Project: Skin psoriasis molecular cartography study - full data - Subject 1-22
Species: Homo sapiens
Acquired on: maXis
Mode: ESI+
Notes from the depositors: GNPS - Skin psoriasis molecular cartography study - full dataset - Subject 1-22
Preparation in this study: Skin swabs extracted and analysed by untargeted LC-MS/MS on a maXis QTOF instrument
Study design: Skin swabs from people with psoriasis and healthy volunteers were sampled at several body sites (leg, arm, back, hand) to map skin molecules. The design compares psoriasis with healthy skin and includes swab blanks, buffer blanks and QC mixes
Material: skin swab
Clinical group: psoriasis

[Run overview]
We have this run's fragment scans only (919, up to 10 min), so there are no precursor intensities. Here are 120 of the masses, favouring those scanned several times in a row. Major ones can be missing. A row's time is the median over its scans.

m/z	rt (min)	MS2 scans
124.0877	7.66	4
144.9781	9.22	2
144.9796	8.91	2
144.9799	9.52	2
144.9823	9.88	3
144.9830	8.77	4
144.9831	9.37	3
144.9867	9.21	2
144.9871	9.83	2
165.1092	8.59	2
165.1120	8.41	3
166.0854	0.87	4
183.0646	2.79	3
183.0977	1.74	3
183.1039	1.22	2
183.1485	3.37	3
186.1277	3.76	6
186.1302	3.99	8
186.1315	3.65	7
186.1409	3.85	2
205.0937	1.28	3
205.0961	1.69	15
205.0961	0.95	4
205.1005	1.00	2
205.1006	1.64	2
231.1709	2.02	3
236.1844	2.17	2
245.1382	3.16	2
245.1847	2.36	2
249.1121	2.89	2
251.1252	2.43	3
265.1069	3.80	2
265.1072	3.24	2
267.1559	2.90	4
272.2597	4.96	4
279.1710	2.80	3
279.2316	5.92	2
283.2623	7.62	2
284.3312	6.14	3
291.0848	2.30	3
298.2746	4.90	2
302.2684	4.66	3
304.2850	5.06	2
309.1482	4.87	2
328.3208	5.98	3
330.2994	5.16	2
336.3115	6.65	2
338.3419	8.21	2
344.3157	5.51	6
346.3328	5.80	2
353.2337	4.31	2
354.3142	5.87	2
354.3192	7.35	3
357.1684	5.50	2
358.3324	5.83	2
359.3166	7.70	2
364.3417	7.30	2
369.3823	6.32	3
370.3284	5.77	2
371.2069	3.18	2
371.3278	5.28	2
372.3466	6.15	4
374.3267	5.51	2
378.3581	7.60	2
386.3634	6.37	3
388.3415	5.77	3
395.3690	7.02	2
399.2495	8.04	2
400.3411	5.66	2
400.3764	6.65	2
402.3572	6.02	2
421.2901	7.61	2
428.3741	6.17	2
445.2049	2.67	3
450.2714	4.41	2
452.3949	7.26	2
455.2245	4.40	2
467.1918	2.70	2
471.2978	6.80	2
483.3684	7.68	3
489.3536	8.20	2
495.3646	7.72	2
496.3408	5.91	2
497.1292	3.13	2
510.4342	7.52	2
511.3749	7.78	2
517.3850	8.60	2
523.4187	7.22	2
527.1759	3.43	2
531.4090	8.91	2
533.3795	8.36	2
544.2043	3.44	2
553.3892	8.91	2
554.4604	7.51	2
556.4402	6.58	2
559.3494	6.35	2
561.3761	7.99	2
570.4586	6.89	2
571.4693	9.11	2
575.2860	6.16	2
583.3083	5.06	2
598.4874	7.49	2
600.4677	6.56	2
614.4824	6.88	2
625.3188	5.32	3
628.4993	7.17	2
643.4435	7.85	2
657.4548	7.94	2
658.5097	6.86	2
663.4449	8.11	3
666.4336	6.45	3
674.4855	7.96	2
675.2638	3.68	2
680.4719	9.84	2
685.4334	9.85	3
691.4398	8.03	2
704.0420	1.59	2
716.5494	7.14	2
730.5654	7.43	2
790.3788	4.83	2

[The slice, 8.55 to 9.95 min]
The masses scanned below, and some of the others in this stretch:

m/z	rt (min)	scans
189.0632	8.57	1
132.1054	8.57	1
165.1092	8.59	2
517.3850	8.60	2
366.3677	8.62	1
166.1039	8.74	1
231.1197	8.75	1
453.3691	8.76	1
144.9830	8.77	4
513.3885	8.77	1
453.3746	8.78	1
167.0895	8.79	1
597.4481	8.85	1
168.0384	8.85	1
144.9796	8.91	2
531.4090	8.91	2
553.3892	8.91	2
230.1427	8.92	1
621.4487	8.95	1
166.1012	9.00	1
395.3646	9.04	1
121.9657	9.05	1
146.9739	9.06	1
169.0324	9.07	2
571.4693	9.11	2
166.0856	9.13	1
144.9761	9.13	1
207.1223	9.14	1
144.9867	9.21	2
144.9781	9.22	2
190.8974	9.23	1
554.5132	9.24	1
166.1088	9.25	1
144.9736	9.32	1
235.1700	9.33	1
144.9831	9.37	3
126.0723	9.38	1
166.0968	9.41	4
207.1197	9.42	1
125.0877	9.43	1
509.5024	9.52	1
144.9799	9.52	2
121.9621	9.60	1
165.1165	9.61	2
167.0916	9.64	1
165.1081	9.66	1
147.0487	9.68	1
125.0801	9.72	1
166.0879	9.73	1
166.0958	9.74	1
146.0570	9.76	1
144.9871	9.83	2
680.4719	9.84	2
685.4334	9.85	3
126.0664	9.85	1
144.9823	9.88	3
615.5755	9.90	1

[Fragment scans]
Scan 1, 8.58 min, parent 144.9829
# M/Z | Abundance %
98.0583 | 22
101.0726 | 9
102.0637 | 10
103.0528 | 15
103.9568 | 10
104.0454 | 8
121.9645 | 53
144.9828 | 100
Best ion formula, uncertain: C5H2N2NaS+.

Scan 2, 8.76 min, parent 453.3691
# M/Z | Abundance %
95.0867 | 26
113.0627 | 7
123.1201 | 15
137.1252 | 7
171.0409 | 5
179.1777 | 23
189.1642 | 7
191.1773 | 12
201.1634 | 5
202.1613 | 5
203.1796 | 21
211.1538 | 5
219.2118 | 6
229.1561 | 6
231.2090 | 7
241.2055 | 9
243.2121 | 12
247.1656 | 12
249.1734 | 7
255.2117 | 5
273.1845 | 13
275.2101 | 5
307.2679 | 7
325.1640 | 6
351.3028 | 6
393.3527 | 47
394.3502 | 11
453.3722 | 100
The ion is C31H49O2+. This scan alone may not settle the call.

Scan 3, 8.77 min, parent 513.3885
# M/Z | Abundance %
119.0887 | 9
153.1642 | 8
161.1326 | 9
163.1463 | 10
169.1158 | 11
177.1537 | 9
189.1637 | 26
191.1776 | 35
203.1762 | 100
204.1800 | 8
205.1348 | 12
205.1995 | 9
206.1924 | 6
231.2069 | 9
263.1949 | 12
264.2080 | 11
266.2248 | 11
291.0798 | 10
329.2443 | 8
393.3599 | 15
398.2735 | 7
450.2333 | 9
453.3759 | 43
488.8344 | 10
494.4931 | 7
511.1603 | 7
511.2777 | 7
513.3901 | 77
Fragments with one fitting formula: 161.1326 C12H17+, 153.1642 C11H21+. No confident formula. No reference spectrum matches.

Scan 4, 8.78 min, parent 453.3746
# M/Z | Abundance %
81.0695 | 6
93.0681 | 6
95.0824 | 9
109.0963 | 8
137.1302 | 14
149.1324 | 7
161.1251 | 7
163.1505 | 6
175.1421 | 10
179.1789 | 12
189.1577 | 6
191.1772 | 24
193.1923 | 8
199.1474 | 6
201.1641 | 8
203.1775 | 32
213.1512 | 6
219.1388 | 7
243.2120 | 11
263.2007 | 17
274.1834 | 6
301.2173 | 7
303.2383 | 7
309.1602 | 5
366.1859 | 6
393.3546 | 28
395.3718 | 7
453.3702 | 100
Likely formula C31H48O2 ([M+H]+, ion C31H49O2+).

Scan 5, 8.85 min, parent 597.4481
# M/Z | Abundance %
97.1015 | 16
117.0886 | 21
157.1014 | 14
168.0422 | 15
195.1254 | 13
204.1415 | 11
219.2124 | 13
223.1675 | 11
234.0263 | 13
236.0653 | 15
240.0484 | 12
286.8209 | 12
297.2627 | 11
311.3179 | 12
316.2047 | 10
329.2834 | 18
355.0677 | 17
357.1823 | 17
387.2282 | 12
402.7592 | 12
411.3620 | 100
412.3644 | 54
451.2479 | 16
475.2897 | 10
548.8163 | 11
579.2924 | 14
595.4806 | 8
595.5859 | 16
Fragments with one fitting formula: 157.1014 C12H13+, 97.1015 C7H13+. No confident formula. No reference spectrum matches.

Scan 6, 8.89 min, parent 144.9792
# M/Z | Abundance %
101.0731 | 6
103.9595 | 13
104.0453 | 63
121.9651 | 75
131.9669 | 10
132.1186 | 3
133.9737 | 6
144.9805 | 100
Reads as inorganic or metal-containing ion. This scan alone may not settle the call.

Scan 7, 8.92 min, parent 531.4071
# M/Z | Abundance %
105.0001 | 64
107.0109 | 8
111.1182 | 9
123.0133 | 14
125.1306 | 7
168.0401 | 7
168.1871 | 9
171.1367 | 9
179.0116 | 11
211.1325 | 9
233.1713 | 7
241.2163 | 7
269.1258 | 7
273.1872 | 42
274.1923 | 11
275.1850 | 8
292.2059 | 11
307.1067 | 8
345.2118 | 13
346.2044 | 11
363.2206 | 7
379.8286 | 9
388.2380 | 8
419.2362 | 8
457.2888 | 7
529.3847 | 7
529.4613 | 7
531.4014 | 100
No confident formula. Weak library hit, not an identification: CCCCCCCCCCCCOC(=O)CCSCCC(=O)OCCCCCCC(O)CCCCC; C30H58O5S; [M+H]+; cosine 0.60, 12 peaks.

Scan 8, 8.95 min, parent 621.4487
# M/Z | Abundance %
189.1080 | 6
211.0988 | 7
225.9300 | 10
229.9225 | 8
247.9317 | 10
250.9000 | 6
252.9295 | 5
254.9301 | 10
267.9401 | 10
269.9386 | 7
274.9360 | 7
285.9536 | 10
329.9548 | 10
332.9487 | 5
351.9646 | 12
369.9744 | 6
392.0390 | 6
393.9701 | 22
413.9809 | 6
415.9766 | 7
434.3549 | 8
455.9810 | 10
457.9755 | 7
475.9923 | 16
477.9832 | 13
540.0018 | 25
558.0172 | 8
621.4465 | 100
Best ion formula, uncertain: C38H62NaO5+. This ion alone may not settle the call. Some main peaks are unassigned, so the spectrum may be mixed.

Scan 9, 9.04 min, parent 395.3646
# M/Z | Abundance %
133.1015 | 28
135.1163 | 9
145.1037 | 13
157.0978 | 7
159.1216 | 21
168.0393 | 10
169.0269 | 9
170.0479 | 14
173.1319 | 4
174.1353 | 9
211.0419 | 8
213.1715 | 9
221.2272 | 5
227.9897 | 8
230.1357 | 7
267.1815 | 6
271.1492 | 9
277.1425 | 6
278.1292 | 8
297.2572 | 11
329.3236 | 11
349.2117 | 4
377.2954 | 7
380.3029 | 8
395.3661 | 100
Best ion formula, uncertain: C27H48Na+. This scan alone may not settle the call.

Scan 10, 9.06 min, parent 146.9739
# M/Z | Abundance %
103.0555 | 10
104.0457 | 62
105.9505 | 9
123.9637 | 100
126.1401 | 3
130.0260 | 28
Reads as inorganic or metal-containing ion. This scan alone may not settle the call.

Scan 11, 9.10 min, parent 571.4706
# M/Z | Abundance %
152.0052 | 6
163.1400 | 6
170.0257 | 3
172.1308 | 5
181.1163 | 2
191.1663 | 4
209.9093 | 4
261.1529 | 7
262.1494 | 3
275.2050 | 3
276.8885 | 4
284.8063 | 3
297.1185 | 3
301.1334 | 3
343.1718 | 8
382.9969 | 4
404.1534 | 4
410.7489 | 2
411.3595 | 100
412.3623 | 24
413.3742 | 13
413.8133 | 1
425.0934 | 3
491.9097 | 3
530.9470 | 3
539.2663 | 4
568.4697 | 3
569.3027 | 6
Best ion formula, uncertain: C37H63O4+.
Peak assignments: 411.3595: C29H47O+ | 413.3742: C29H49O+

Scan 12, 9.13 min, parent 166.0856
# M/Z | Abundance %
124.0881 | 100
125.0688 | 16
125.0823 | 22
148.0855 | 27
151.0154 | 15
Likely formula C9H11NO2 ([M+H]+, ion C9H12NO2+).
Possible structures (probability): 4-(Dimethylamino)benzoic acid, CN(C)c1ccc(C(=O)O)cc1 as [M+H]+, p=0.25 | Corbadrine, CC(N)C(O)c1ccc(O)c(O)c1 as [M+H-H2O]+, p=0.03 | other, p=0.72

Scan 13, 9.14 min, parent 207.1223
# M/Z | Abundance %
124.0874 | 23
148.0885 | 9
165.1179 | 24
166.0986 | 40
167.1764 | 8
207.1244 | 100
Best ion formula, uncertain: C10H15N4O+. This scan alone may not settle the call.
Peak assignments: 124.0874: C6H10N3+ (loss of C4H5NO) | 166.0986: C8H12N3O+ (loss of C2H3N) | 207.1244: C10H15N4O+ precursor

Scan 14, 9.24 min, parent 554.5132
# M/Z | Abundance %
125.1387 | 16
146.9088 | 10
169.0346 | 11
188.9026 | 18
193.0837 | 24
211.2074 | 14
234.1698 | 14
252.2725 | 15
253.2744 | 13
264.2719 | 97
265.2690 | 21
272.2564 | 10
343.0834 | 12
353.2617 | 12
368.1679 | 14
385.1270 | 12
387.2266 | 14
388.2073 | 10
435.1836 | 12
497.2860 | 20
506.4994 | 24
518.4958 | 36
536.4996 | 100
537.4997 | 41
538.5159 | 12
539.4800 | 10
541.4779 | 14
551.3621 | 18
Probably Cer 34:1;O3, C34H67NO4, as [M+H]+. Some main peaks are unassigned, so the spectrum may be mixed.

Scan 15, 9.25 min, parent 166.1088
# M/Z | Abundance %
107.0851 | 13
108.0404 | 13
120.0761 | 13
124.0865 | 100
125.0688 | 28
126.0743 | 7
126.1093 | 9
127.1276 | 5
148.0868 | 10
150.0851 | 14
Best ion formula, uncertain: C7H12N5+. This scan alone may not settle the call.
Peak assignments: 124.0865: C6H10N3+ (loss of CH2N2)

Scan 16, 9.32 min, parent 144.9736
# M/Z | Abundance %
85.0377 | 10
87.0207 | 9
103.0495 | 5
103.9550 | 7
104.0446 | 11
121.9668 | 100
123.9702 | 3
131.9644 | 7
Reads as inorganic or metal-containing ion.

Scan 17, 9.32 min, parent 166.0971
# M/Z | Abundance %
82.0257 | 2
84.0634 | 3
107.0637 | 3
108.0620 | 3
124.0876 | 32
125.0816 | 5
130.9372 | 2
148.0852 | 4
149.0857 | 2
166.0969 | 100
Likely formula C8H11N3O ([M+H]+, ion C8H12N3O+). This scan alone may not settle the call.
Possible structures for C8H11N3O [M+H]+ (probability): N-(2,5-dimethylpyrimidin-4-yl)acetamide, CC(=O)Nc1nc(C)ncc1C (in silico), p=0.06 | N-(2,6-dimethylpyrimidin-4-yl)acetamide, CC(=O)Nc1cc(C)nc(C)n1 (in silico), p=0.05 | N-(4,6-dimethylpyrimidin-2-yl)acetamide, CC(=O)Nc1nc(C)cc(C)n1, p=0.05 | other, p=0.84
Peak assignments: 124.0876: C6H10N3+ (loss of C2H2O) | 166.0969: C8H12N3O+ precursor

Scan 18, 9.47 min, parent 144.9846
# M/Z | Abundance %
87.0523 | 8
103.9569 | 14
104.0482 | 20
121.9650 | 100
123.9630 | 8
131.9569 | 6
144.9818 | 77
Reads as inorganic or metal-containing ion. This scan alone may not settle the call.

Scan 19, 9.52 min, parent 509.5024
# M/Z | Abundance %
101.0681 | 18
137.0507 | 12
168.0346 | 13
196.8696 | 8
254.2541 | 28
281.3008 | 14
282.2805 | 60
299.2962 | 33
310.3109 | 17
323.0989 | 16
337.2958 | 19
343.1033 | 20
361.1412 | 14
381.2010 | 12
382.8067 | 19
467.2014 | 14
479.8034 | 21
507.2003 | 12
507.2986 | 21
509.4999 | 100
The ion is C32H65N2O2+. This scan alone may not settle the call.

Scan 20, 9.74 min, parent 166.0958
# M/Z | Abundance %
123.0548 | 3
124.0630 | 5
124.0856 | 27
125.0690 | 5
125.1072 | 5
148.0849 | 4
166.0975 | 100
Likely formula C8H11N3O ([M+H]+, ion C8H12N3O+).
Possible structures for C8H11N3O [M+H]+ (probability): CC(=O)Nc1ccc(C)c(N)n1 (in silico), p=0.08 | CC(=O)Nc1cc(C)cc(N)n1 (in silico), p=0.04 | CC(=O)Nc1nc(N)ccc1C (in silico), p=0.03 | other, p=0.85
Peak assignments: 123.0548: C6H7N2O+ (loss of C2H5N) | 124.0630: C6H8N2O+• | 124.0856: C6H10N3+ (loss of C2H2O) | 166.0975: C8H12N3O+ precursor

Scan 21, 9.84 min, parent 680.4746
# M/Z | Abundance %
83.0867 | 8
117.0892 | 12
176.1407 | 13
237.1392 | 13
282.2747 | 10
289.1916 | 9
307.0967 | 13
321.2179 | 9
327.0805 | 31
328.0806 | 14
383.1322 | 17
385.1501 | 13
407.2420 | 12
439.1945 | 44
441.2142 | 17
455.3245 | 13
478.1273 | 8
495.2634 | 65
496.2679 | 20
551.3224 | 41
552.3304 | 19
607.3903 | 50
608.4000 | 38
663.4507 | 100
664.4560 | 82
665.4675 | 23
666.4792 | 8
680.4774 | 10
Likely Tris(2,4-di-tert-butylphenyl)phosphate, CC(C)(C)c1ccc(OP(=O)(Oc2ccc(C(C)(C)C)cc2C(C)(C)C)Oc2ccc(C(C)(C)C)cc2C(C)(C)C)c(C(C)(C)C)c1 (C42H63O4P, [M+NH4]+). Likely class: Organic phosphoric acids and derivatives.
Possible structures for C42H63O4P [M+NH4]+ (probability): Tris(2,4-di-tert-butylphenyl)phosphate, CC(C)(C)c1ccc(OP(=O)(Oc2ccc(C(C)(C)C)cc2C(C)(C)C)Oc2ccc(C(C)(C)C)cc2C(C)(C)C)c(C(C)(C)C)c1, p=0.76 | other, p=0.24
Peak assignments: 289.1916: C15H30O3P+ | 321.2179: C16H34O4P+ | 455.3245: C26H48O4P+ | 495.2634: C30H40O4P+ | 607.3903: C38H56O4P+ (loss of C4H11N) | 608.4000: C38H57O4P+• | 663.4507: C42H64O4P+ (loss of NH3) | 664.4560: C42H65O4P+• | 680.4774: C42H67NO4P+ precursor

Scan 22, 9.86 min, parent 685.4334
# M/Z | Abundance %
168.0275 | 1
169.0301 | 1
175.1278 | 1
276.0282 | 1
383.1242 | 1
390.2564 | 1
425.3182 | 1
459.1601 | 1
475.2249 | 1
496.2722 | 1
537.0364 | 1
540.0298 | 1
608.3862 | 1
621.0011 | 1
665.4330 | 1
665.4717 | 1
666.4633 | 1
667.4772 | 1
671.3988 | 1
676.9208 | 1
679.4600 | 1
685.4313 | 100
The ion is C42H63NaO4P+. This ion alone may not settle the call.

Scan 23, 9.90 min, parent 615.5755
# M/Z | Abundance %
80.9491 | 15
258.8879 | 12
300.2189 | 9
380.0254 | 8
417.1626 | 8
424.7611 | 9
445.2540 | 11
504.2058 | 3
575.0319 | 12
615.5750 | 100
Best ion formula, uncertain: C38H76N2NaO2+. This ion alone may not settle the call.

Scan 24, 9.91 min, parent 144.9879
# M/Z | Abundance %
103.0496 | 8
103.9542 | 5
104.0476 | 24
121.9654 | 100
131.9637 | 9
Reads as inorganic or metal-containing ion. This scan alone may not settle the call.

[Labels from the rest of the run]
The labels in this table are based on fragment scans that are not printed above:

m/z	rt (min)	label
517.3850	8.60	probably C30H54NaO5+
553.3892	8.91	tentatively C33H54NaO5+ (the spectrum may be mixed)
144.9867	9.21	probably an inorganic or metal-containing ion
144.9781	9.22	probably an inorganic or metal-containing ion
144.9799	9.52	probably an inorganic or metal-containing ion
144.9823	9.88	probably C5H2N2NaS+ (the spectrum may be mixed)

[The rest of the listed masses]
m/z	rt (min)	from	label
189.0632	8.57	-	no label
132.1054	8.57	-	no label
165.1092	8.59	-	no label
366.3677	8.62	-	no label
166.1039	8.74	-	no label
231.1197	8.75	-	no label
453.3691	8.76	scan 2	probably C31H49O2+
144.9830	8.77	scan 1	tentatively C5H2N2NaS+
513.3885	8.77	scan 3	no label
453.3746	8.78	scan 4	probably C31H48O2 [M+H]+
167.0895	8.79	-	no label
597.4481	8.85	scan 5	no label
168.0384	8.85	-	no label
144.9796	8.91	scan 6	probably an inorganic or metal-containing ion
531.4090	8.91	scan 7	no label
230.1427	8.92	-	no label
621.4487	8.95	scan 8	tentatively C38H62NaO5+ (the spectrum may be mixed)
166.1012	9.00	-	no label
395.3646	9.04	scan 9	tentatively C27H48Na+
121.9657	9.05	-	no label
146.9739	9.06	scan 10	probably an inorganic or metal-containing ion
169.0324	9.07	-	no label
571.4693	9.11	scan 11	tentatively C37H63O4+
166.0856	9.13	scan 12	probably C9H11NO2 [M+H]+
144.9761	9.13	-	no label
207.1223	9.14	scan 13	tentatively C10H15N4O+
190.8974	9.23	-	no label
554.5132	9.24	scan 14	likely Cer 34:1;O3, C34H67NO4 [M+H]+ (the spectrum may be mixed)
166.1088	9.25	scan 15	tentatively C7H12N5+
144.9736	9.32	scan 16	probably an inorganic or metal-containing ion
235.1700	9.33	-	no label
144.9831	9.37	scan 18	probably an inorganic or metal-containing ion
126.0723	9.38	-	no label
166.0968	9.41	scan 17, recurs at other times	probably C8H11N3O [M+H]+ (perhaps background, or a peak's tail)
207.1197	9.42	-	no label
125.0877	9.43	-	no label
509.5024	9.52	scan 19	probably C32H65N2O2+
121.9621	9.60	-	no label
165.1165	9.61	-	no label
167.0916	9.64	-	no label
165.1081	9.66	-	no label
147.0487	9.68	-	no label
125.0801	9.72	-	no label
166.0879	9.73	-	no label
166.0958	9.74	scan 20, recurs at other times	probably C8H11N3O [M+H]+ (perhaps background, or a peak's tail)
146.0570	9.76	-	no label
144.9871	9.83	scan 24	probably an inorganic or metal-containing ion
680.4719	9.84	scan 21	likely Tris(2,4-di-tert-butylphenyl)phosphate, C42H63O4P [M+NH4]+, usually a lab contaminant
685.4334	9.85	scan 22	probably C42H63NaO4P+
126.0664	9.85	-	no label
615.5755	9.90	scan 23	tentatively C38H76N2NaO2+